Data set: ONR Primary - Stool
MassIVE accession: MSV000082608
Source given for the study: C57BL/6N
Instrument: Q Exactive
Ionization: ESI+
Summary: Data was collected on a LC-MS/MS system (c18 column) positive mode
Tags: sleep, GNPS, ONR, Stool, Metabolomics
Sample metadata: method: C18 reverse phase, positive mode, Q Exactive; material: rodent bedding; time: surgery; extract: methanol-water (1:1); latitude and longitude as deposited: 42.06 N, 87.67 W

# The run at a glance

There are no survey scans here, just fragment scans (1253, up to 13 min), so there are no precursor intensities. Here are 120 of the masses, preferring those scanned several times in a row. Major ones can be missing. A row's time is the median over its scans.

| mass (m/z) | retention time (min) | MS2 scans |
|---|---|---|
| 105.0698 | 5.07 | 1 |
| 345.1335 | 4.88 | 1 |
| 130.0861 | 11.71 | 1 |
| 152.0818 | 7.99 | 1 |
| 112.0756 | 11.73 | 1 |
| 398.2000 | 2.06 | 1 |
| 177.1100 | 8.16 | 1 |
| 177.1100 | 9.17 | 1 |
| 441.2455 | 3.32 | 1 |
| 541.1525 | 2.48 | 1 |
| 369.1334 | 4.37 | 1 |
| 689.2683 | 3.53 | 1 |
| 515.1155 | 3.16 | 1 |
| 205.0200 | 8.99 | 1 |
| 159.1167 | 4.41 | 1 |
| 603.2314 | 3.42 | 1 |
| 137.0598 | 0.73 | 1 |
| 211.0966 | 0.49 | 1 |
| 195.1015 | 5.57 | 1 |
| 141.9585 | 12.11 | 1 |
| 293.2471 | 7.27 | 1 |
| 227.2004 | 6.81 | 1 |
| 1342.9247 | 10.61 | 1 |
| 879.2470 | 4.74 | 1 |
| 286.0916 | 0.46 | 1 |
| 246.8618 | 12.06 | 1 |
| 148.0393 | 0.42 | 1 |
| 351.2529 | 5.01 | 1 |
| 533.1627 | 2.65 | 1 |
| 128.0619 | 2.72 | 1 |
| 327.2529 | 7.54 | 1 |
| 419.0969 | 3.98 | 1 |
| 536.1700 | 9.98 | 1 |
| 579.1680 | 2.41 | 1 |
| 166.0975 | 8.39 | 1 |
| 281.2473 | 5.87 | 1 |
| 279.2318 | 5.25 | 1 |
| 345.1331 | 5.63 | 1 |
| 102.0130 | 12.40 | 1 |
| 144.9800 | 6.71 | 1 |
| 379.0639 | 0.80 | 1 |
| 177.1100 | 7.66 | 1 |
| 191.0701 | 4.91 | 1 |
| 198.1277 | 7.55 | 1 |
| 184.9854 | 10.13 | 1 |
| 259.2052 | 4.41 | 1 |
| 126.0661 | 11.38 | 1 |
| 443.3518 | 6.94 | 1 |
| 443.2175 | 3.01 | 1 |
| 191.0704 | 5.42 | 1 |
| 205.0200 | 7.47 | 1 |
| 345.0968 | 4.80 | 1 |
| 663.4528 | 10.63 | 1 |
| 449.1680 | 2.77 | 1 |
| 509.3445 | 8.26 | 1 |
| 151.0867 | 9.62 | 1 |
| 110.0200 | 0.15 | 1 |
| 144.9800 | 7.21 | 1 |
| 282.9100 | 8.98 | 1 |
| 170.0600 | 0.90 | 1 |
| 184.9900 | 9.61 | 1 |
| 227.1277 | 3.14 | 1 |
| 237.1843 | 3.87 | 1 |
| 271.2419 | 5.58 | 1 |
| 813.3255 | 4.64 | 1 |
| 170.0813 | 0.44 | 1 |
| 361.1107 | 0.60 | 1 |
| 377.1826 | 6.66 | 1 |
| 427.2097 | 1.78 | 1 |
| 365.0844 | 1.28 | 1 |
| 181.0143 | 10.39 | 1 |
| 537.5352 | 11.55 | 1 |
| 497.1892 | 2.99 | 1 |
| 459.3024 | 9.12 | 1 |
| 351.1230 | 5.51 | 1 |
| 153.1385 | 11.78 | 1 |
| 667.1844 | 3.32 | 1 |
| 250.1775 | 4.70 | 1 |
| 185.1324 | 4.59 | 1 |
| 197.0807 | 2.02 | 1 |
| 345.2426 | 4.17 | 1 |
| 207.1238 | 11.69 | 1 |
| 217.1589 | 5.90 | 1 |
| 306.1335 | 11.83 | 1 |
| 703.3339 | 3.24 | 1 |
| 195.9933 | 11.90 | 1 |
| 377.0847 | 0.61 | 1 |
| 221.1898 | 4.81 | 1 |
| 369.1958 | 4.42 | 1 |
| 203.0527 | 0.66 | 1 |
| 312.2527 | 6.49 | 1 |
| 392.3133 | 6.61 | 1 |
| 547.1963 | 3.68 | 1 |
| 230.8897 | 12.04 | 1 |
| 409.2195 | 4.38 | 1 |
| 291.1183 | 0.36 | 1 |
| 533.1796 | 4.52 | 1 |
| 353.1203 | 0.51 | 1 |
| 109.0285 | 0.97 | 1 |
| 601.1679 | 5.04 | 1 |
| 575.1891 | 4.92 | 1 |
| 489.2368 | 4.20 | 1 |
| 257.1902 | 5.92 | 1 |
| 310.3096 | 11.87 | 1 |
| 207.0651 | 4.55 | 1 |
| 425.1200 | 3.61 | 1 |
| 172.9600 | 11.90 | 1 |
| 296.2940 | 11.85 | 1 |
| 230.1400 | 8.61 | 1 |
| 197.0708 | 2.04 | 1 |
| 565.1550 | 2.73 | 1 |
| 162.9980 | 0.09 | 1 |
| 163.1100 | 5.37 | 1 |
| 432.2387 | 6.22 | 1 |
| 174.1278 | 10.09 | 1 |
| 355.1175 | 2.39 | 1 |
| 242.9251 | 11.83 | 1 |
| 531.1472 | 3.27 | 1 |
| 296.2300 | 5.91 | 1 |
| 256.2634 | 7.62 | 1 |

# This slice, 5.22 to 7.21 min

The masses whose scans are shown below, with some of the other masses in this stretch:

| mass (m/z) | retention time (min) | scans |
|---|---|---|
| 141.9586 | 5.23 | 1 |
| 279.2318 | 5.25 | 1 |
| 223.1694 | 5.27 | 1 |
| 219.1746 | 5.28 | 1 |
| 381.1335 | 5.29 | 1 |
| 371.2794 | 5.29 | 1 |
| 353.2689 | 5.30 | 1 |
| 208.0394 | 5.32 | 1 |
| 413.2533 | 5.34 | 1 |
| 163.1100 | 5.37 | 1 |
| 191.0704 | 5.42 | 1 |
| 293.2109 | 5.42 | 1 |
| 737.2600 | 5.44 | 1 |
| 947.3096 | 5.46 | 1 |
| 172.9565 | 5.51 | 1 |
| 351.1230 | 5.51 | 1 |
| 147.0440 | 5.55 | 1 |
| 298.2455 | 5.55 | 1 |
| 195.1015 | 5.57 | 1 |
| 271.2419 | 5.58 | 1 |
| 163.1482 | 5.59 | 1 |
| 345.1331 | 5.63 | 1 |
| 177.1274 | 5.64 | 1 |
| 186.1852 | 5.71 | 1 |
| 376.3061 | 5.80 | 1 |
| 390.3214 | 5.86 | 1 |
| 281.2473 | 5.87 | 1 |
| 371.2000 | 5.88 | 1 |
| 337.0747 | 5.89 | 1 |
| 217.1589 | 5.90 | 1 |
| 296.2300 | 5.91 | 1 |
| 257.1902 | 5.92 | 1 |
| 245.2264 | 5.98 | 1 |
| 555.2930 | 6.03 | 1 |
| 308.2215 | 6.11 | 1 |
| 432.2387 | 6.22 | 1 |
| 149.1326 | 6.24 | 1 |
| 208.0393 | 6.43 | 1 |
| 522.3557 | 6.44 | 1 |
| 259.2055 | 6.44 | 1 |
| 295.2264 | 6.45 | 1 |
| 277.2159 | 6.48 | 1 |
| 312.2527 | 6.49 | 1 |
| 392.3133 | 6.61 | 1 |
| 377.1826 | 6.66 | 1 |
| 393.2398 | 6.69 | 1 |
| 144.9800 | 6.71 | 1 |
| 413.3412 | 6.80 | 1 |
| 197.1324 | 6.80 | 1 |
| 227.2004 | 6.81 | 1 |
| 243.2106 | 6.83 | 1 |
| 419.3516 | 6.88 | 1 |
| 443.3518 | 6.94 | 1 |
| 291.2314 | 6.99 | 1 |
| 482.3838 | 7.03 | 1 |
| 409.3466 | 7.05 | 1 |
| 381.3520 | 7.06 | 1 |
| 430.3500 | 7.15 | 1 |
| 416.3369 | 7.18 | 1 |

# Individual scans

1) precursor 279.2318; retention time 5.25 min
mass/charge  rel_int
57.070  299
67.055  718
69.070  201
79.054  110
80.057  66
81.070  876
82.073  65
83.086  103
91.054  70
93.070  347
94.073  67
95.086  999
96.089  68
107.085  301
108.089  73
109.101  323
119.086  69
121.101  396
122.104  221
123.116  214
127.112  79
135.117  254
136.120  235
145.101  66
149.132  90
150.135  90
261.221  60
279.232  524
Ion formula C18H31O2+; adduct and structure open. Class: Fatty Acyls.
Annotated peaks:
279.232 precursor
261.221 C18H29O+
149.132 C11H17+
145.101 C11H13+
135.117 C10H15+
127.112 C8H15O+
123.116 C9H15+
121.101 C9H13+
119.086 C9H11+
109.101 C8H13+
107.085 C8H11+
95.086 C7H11+
93.070 C7H9+
91.054 C7H7+
83.086 C6H11+
81.070 C6H9+
79.054 C6H7+
69.070 C5H9+
67.055 C5H7+
57.070 C4H9+

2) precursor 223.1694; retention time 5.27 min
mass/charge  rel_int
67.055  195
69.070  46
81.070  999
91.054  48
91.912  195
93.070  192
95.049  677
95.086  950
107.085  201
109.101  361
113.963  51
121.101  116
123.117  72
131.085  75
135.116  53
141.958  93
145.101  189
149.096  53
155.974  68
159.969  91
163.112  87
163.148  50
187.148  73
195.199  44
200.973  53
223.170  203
Ion formula C14H23O2+; adduct and structure open.
Annotated peaks:
223.170 precursor
187.148 C14H19+
163.148 C12H19+
163.112 C11H15O+
149.096 C10H13O+
145.101 C11H13+
135.116 C10H15+
123.117 C9H15+
121.101 C9H13+
109.101 C8H13+
107.085 C8H11+
95.086 C7H11+
95.049 C6H7O+
93.070 C7H9+
91.054 C7H7+
81.070 C6H9+
69.070 C5H9+
67.055 C5H7+

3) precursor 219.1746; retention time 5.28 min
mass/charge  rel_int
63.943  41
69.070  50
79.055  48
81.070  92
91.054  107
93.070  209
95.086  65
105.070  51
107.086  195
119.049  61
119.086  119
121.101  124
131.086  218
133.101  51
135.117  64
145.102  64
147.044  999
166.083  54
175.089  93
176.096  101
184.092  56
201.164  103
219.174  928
Ion formula C15H23O+; adduct and structure open.

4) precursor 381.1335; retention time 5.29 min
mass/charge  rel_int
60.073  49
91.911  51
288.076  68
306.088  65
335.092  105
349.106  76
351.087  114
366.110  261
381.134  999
Best ion formula, uncertain: C22H21O6+.
Annotated peaks:
381.134 precursor
366.110 C21H18O6+•
351.087 C20H15O6+
349.106 C21H17O5+
335.092 C20H15O5+
306.088 C19H14O4+•

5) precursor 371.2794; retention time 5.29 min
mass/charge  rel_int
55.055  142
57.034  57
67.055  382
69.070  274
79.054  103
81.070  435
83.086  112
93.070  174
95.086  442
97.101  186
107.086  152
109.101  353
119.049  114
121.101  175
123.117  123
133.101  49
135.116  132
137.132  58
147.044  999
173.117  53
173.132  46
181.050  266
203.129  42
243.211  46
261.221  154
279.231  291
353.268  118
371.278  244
Best ion formula, uncertain: C21H39O5+. This scan alone may not settle the call.
Annotated peaks:
371.278 precursor
353.268 C21H37O4+
279.231 C18H31O2+
261.221 C18H29O+
243.211 C18H27+
203.129 C10H19O4+
173.132 C13H17+
173.117 C9H17O3+
147.044 C9H7O2+
137.132 C10H17+
135.116 C10H15+
133.101 C10H13+
123.117 C9H15+
121.101 C9H13+
119.049 C8H7O+
109.101 C8H13+
107.086 C8H11+
97.101 C7H13+
95.086 C7H11+
93.070 C7H9+
83.086 C6H11+
81.070 C6H9+
79.054 C6H7+
69.070 C5H9+
67.055 C5H7+
57.034 C3H5O+
55.055 C4H7+

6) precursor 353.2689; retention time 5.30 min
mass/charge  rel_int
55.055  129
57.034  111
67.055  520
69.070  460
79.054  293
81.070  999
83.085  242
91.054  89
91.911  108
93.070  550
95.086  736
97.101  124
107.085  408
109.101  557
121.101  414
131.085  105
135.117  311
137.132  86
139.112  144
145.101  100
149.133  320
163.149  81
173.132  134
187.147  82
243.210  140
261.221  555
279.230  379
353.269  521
Lipid MG 18:3 (C21H36O4, [M+H]+); chains and positions are not fixed.
Annotated peaks:
353.269 precursor
261.221 C18H29O+
243.210 C18H27+
187.147 C14H19+
173.132 C13H17+
163.149 C12H19+
149.133 C11H17+
145.101 C11H13+
139.112 C9H15O+
137.132 C10H17+
135.117 C10H15+
131.085 C10H11+
121.101 C9H13+
109.101 C8H13+
107.085 C8H11+
97.101 C7H13+
95.086 C7H11+
93.070 C7H9+
91.054 C7H7+
83.085 C6H11+
81.070 C6H9+
79.054 C6H7+
69.070 C5H9+
67.055 C5H7+
57.034 C3H5O+
55.055 C4H7+

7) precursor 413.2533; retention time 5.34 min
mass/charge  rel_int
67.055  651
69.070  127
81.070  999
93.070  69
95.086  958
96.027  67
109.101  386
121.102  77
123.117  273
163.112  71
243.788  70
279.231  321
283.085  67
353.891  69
Ion C22H37O7+, likely [M+H]+ of C22H36O7; structure open.
Annotated peaks:
279.231 C18H31O2+
163.112 C11H15O+
123.117 C9H15+
121.102 C9H13+
109.101 C8H13+
95.086 C7H11+
93.070 C7H9+
81.070 C6H9+
69.070 C5H9+
67.055 C5H7+

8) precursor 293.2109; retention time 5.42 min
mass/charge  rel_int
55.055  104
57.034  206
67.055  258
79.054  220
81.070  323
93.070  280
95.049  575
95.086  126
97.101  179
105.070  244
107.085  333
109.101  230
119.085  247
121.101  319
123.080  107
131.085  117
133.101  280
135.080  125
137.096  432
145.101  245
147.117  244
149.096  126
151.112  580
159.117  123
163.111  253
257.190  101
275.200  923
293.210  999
Ion formula C18H29O3+; adduct and structure open.
Annotated peaks:
293.210 precursor
275.200 C18H27O2+
257.190 C18H25O+
163.111 C11H15O+
159.117 C12H15+
151.112 C10H15O+
149.096 C10H13O+
147.117 C11H15+
145.101 C11H13+
137.096 C9H13O+
135.080 C9H11O+
133.101 C10H13+
131.085 C10H11+
123.080 C8H11O+
121.101 C9H13+
119.085 C9H11+
109.101 C8H13+
107.085 C8H11+
105.070 C8H9+
97.101 C7H13+
95.086 C7H11+
95.049 C6H7O+
93.070 C7H9+
81.070 C6H9+
79.054 C6H7+
67.055 C5H7+
57.034 C3H5O+
55.055 C4H7+

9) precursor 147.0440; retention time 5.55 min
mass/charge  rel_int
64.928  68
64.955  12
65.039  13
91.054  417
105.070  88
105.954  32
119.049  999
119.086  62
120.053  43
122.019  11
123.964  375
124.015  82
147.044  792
Ion formula C9H7O2+; adduct and structure open.
Annotated peaks:
147.044 precursor
119.049 C8H7O+
91.054 C7H7+

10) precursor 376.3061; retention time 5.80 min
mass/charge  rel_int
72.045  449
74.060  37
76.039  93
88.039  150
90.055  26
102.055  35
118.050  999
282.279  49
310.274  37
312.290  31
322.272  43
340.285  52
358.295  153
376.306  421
Ion C20H42NO5+, likely [M+H]+ of C20H41NO5; structure open.
Ranked candidates for C20H41NO5 [M+H]+:
CCCCCCCCCCCCCCC(O)C(O)C(CO)NCC(=O)O (in silico) 0.19
something else 0.81
Annotated peaks:
376.306 precursor
358.295 C20H40NO4+
340.285 C20H38NO3+
282.279 C18H36NO+
118.050 C4H8NO3+
88.039 C3H6NO2+
76.039 C2H6NO2+
72.045 C3H6NO+

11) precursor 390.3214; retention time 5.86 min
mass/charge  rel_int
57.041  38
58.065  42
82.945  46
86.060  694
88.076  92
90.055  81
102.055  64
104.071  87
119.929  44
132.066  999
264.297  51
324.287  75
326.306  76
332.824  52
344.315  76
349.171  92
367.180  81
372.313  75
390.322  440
Ion C21H44NO5+, likely [M+H]+ of C21H43NO5; structure open.
Annotated peaks:
390.322 precursor
344.315 C20H42NO3+
326.306 C20H40NO2+
132.066 C5H10NO3+
104.071 C4H10NO2+
102.055 C4H8NO2+
90.055 C3H8NO2+
88.076 C4H10NO+
86.060 C4H8NO+
58.065 C3H8N+

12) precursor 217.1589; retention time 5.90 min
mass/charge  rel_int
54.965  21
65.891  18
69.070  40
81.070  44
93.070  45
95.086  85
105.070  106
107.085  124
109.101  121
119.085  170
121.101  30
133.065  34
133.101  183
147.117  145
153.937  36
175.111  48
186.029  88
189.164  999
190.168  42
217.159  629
Ion formula C15H21O+; adduct and structure open.
Annotated peaks:
217.159 precursor
189.164 C14H21+
175.111 C12H15O+
147.117 C11H15+
133.101 C10H13+
119.085 C9H11+
109.101 C8H13+
107.085 C8H11+
105.070 C8H9+
95.086 C7H11+
93.070 C7H9+
81.070 C6H9+
69.070 C5H9+

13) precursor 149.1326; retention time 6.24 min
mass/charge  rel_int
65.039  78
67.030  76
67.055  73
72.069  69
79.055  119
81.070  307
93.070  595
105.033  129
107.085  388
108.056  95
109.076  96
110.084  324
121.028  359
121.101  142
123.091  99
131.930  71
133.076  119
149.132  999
Ion C11H17+, likely [M+H-H2O]+ of C11H18O; structure open. This scan alone may not settle the call.
Annotated peaks:
149.132 precursor
121.101 C9H13+
107.085 C8H11+
93.070 C7H9+
81.070 C6H9+
79.055 C6H7+
67.055 C5H7+
65.039 C5H5+

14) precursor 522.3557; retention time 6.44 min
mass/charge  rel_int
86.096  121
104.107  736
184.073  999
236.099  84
Ion formula C26H53NO7P+; adduct and structure open.
Annotated peaks:
184.073 C5H15NO4P+
104.107 C5H14NO+
86.096 C5H12N+

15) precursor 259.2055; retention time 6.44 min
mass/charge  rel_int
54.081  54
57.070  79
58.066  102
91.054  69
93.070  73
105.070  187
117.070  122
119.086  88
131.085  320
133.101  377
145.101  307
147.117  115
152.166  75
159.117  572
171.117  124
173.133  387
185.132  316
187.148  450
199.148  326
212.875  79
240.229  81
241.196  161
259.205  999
Ion C18H27O+, likely [M+H-H2O]+ of C18H28O2; structure open. This scan alone may not settle the call.
Annotated peaks:
259.205 precursor
241.196 C18H25+
199.148 C15H19+
187.148 C14H19+
185.132 C14H17+
173.133 C13H17+
171.117 C13H15+
159.117 C12H15+
147.117 C11H15+
145.101 C11H13+
133.101 C10H13+
131.085 C10H11+
119.086 C9H11+
117.070 C9H9+
105.070 C8H9+
93.070 C7H9+
91.054 C7H7+
57.070 C4H9+

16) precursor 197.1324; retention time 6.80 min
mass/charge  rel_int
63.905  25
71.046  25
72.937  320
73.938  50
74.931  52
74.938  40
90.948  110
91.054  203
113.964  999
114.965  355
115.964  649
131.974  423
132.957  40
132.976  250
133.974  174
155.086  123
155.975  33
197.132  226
Best ion formula, uncertain: C15H17+. This scan alone may not settle the call. Some main peaks are unassigned, so the spectrum may be mixed.

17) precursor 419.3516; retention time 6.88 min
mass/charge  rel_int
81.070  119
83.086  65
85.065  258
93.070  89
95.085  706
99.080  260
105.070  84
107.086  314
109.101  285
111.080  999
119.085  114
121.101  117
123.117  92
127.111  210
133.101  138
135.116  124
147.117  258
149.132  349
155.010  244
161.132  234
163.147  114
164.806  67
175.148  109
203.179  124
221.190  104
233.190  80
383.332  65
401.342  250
Ion formula C27H47O3+; adduct and structure open.
Annotated peaks:
401.342 C27H45O2+
233.190 C16H25O+
221.190 C15H25O+
203.179 C15H23+
175.148 C13H19+
163.147 C12H19+
161.132 C12H17+
149.132 C11H17+
147.117 C11H15+
135.116 C10H15+
133.101 C10H13+
127.111 C8H15O+
123.117 C9H15+
121.101 C9H13+
119.085 C9H11+
111.080 C7H11O+
109.101 C8H13+
107.086 C8H11+
105.070 C8H9+
99.080 C6H11O+
95.085 C7H11+
93.070 C7H9+
85.065 C5H9O+
83.086 C6H11+
81.070 C6H9+

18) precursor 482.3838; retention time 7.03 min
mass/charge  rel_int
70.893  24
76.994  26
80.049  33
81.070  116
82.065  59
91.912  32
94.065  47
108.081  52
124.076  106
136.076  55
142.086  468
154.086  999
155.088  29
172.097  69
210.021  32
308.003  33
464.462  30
Level 4: C28H52NO5+.
Annotated peaks:
172.097 C8H14NO3+
154.086 C8H12NO2+
142.086 C7H12NO2+
136.076 C8H10NO+
124.076 C7H10NO+
108.081 C7H10N+
94.065 C6H8N+
82.065 C5H8N+
81.070 C6H9+

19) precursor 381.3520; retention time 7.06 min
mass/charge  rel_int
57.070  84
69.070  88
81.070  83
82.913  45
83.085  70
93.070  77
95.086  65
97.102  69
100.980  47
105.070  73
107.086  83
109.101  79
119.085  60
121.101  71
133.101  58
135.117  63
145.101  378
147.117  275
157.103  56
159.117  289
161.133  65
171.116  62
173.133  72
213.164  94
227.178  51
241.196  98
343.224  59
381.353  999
Best ion formula, uncertain: C28H45+.
Annotated peaks:
381.353 precursor
241.196 C18H25+
213.164 C16H21+
173.133 C13H17+
171.116 C13H15+
161.133 C12H17+
159.117 C12H15+
147.117 C11H15+
145.101 C11H13+
135.117 C10H15+
133.101 C10H13+
121.101 C9H13+
119.085 C9H11+
109.101 C8H13+
107.086 C8H11+
105.070 C8H9+
97.102 C7H13+
95.086 C7H11+
93.070 C7H9+
83.085 C6H11+
81.070 C6H9+
69.070 C5H9+
57.070 C4H9+

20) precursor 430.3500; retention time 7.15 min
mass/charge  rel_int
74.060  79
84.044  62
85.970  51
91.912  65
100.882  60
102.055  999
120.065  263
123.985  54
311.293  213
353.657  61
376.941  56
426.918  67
Fragments with one fitting formula: 120.065 C4H10NO3+, 102.055 C4H8NO2+, 84.044 C4H6NO+, 74.060 C3H8NO+.

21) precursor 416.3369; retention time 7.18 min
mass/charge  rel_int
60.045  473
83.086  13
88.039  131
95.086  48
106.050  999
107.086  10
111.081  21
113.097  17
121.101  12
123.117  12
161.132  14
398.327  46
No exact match. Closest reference: 3-hydroxyhexadecanoyl serine, CCCCCCCCCCCCCC(O)CC(=O)NC(CO)C(=O)O ([M+H]+ 360.2744), shifted by +56.0626 (+C4H8). (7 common, 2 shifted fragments) Formula C23H45NO5, [M+H]+. Most simply C4H8 more (longer chain), position undetermined.
Annotated peaks:
398.327 C23H44NO4+
123.117 C9H15+
121.101 C9H13+
107.086 C8H11+
106.050 C3H8NO3+
95.086 C7H11+
88.039 C3H6NO2+
83.086 C6H11+
60.045 C2H6NO+

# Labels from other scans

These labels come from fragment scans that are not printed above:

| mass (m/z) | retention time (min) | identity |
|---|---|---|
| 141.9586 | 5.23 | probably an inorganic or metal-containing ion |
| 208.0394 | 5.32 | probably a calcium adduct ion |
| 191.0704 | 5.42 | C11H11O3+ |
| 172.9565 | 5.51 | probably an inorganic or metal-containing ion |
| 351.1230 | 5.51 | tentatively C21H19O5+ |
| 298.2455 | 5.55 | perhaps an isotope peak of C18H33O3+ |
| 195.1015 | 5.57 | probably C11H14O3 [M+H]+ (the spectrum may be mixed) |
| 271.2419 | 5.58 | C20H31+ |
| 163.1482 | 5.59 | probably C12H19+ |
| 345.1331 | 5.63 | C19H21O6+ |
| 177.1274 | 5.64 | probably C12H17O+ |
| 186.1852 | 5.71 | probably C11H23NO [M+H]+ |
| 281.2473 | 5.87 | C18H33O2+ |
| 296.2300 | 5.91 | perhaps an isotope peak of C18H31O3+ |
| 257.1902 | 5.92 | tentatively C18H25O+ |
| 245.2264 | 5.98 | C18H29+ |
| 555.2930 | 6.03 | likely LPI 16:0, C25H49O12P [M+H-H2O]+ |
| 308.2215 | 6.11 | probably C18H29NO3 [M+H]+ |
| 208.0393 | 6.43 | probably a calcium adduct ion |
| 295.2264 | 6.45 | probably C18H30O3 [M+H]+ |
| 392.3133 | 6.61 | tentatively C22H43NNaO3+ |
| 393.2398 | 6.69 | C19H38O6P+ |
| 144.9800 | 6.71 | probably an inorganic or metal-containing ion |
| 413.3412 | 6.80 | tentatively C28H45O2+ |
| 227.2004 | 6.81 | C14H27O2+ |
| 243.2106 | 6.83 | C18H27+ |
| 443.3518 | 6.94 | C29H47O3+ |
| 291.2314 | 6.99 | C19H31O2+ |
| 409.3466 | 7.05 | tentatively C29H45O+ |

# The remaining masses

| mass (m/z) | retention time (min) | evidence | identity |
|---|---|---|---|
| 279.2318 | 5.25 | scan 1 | C18H31O2+ |
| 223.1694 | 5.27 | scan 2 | C14H23O2+ |
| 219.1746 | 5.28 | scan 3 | probably C15H23O+ |
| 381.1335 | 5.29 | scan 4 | tentatively C22H21O6+ |
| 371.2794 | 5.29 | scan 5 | tentatively C21H39O5+ |
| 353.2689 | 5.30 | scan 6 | MG 18:3, C21H36O4 [M+H]+ |
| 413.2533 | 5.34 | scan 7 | probably C22H36O7 [M+H]+ |
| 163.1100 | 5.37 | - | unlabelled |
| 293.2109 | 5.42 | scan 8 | C18H29O3+ |
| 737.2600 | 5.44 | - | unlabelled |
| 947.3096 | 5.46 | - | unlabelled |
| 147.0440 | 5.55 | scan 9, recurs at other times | C9H7O2+ (perhaps background, or a peak's tail) |
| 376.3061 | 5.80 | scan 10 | probably C20H41NO5 [M+H]+ |
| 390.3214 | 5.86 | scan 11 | probably C21H43NO5 [M+H]+ |
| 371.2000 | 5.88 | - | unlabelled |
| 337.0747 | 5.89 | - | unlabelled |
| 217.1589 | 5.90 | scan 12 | C15H21O+ |
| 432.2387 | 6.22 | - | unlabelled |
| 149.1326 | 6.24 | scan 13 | probably C11H18O [M+H-H2O]+ |
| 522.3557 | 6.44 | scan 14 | C26H53NO7P+ |
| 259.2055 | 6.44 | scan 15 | probably C18H28O2 [M+H-H2O]+ |
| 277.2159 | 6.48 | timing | probably [M+H-H2O]+ of the molecule that gives 295.2264 (C18H30O3) |
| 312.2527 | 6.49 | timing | probably [M+NH4]+ of the molecule that gives 295.2264 (C18H30O3) |
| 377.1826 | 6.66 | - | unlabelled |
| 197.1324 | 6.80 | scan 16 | tentatively C15H17+ (the spectrum may be mixed) |
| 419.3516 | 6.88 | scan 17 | C27H47O3+ |
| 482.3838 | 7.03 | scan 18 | C28H52NO5+ |
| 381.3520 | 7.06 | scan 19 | tentatively C28H45+ |
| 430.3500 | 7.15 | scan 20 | unlabelled |
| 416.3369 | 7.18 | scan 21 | probably C23H45NO5 [M+H]+ |

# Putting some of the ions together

- At 6.45 min, 3 masses probably come from one molecule, C18H30O3: 295.2264 [M+H]+, 312.2527 [M+NH4]+ and 277.2159 [M+H-H2O]+.